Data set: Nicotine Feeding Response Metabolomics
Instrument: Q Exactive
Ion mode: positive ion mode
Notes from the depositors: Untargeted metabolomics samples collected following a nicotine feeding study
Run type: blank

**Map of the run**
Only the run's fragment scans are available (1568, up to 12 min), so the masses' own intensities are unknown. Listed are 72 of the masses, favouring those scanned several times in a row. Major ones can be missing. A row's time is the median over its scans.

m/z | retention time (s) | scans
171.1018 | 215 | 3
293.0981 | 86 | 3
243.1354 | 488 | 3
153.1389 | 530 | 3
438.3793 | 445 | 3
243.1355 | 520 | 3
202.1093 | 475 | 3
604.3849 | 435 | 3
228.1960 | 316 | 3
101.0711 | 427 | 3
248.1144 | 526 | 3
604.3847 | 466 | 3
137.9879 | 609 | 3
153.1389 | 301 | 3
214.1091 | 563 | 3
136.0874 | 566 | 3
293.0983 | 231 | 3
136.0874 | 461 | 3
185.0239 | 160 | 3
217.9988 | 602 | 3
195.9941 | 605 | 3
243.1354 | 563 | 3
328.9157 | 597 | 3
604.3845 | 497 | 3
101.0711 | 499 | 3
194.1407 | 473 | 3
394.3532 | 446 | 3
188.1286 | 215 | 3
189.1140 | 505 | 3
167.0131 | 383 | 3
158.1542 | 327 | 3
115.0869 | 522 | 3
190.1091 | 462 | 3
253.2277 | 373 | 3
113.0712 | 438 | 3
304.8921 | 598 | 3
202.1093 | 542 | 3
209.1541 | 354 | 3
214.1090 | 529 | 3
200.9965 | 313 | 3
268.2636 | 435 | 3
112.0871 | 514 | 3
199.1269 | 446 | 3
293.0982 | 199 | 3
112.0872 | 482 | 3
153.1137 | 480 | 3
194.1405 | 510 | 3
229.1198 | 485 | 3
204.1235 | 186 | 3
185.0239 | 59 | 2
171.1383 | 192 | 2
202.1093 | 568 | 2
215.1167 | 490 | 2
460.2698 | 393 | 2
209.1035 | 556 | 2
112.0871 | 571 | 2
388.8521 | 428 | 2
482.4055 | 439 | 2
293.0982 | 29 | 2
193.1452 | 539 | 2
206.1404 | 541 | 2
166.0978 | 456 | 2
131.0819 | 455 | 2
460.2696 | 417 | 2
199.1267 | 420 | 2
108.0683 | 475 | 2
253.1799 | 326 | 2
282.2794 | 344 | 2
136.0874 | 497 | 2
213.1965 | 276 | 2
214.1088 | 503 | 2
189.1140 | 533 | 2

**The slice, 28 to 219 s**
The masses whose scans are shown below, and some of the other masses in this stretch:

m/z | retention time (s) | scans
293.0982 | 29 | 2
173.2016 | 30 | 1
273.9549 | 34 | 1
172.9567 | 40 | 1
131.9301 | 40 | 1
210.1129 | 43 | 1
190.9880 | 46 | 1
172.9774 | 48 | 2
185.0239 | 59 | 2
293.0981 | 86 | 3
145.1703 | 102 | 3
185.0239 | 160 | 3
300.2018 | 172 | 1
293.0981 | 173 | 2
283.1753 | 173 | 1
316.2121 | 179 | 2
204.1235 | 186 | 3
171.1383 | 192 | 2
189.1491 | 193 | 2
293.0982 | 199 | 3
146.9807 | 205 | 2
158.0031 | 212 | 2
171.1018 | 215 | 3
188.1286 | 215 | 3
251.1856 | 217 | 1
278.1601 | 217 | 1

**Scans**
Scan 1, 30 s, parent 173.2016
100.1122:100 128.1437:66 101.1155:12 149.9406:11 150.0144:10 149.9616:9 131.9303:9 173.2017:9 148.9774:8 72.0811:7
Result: C10H25N2+; most likely C10H24N2 as [M+H]+. No structure assigned. The call may need more than this one scan. Estimated probability 0.70.
Peak formulas, by exact mass:
- 72.0811 C4H10N+
- 100.1122 C6H14N+ (C4H11N lost)
- 128.1437 C8H18N+ (C2H7N lost)
- 173.2017 C10H25N2+ (precursor)

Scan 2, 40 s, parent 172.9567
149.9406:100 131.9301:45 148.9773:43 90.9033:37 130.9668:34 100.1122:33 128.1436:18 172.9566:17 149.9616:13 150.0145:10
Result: Likely inorganic or metal-containing ion. Estimated probability 0.80.

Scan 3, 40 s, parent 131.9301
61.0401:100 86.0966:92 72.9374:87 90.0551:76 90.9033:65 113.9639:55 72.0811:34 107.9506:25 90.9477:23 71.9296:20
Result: No annotation.

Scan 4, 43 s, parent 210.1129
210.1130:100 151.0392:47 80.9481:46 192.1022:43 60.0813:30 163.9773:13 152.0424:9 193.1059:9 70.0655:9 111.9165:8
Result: Best ion formula, uncertain: C11H16NO3+. Estimated probability 0.81.
Peak formulas, by exact mass:
- 60.0813 C3H10N+
- 70.0655 C4H8N+
- 151.0392 C8H7O3+ (C3H9N lost)
- 192.1022 C11H14NO2+ (H2O lost)
- 210.1130 C11H16NO3+ (precursor)

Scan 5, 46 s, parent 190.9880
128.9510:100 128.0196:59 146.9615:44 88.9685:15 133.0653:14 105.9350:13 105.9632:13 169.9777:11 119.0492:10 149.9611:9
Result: Likely inorganic or metal-containing ion. Estimated probability 0.80.

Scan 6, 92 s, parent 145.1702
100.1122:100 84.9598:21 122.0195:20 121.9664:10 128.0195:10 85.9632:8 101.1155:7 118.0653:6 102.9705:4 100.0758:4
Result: C8H21N2+; most likely C8H20N2 as [M+H]+. No structure assigned. Estimated probability 0.90. Class: Organonitrogen compounds.
Peak formulas, by exact mass:
- 100.1122 C6H14N+ (C2H7N lost)

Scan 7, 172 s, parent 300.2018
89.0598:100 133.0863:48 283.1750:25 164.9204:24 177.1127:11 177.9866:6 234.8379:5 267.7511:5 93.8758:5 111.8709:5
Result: [M+NH4]+ of C12H26O7, probably Hexaethylene glycol, OCCOCCOCCOCCOCCOCCO. Estimated probability 0.88. Class: Organooxygen compounds. This scan alone may not settle the call.
Structure candidates for C12H26O7 [M+NH4]+, most likely first:
- Hexaethylene glycol, OCCOCCOCCOCCOCCOCCO (0.88)
- something else (0.12)
Peak formulas, by exact mass:
- 89.0598 C4H9O2+ (piece *CCOCCO)
- 133.0863 C6H13O3+ (piece *CCOCCOCCO)
- 283.1750 C12H27O7+ (NH3 lost)

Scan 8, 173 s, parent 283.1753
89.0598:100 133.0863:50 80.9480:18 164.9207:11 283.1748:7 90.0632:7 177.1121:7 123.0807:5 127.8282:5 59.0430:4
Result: Elutes with scan 7, and the two masses fit one molecule, C12H26O7, as [M+NH4]+ there and [M+H]+ here. [M+H]+ of C12H26O7: Hexaethylene glycol, OCCOCCOCCOCCOCCOCCO. Estimated probability 0.96. Class: Organooxygen compounds.
Structure candidates for C12H26O7 [M+H]+, most likely first:
- Hexaethylene glycol, OCCOCCOCCOCCOCCOCCO (0.96)
- something else (0.04)
Peak formulas, by exact mass:
- 89.0598 C4H9O2+ (piece *CCOCCO)
- 123.0807 C8H11O+
- 133.0863 C6H13O3+ (piece *CCOCCOCCO)
- 177.1121 C8H17O4+ (piece *CCOCCOCCOCCO)
- 283.1748 C12H27O7+ (precursor)

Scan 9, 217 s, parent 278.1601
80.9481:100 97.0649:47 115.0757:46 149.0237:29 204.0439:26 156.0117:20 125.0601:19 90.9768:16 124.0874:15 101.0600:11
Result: Best ion formula, uncertain: C12H24NO6+. This ion alone may not settle the call.

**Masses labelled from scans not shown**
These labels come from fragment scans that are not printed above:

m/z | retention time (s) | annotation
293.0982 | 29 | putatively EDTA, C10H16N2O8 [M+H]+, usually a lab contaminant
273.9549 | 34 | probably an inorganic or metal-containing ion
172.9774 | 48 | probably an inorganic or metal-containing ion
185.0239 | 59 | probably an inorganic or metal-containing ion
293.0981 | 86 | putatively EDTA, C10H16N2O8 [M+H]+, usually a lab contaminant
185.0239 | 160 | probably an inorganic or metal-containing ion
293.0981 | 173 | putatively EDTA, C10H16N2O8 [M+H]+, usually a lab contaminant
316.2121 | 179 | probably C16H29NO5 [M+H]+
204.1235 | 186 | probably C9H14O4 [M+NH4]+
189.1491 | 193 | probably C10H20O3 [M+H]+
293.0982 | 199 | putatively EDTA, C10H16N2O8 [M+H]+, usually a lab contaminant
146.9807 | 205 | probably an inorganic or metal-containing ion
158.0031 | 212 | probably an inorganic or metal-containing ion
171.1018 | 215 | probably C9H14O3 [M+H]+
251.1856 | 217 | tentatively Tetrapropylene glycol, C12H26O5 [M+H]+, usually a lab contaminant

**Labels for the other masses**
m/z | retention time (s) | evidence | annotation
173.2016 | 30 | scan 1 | probably C10H24N2 [M+H]+
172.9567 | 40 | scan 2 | probably an inorganic or metal-containing ion
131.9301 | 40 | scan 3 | unassigned
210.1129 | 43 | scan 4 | tentatively C11H16NO3+
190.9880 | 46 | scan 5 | probably an inorganic or metal-containing ion
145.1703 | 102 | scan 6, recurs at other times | probably C8H20N2 [M+H]+ (perhaps background, or a peak's tail)
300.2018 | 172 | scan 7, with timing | probably [M+NH4]+ of the molecule that gives 283.1753 (Hexaethylene glycol), usually a lab contaminant
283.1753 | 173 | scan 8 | Hexaethylene glycol, C12H26O7 [M+H]+, usually a lab contaminant
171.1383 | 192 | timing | probably [M+H-H2O]+ of the molecule that gives 189.1491 (C10H20O3)
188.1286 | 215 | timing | probably [M+NH4]+ of the molecule that gives 171.1018 (C9H14O3)
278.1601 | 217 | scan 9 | tentatively C12H24NO6+

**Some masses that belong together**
- At 173 s, 2 masses probably come from one molecule, Hexaethylene glycol (C12H26O7), usually a lab contaminant: 283.1753 [M+H]+ and 300.2018 [M+NH4]+.
- At 193 s, 2 masses probably come from one molecule, C10H20O3: 189.1491 [M+H]+ and 171.1383 [M+H-H2O]+.
- At 215 s, 2 masses probably come from one molecule, C9H14O3: 171.1018 [M+H]+ and 188.1286 [M+NH4]+.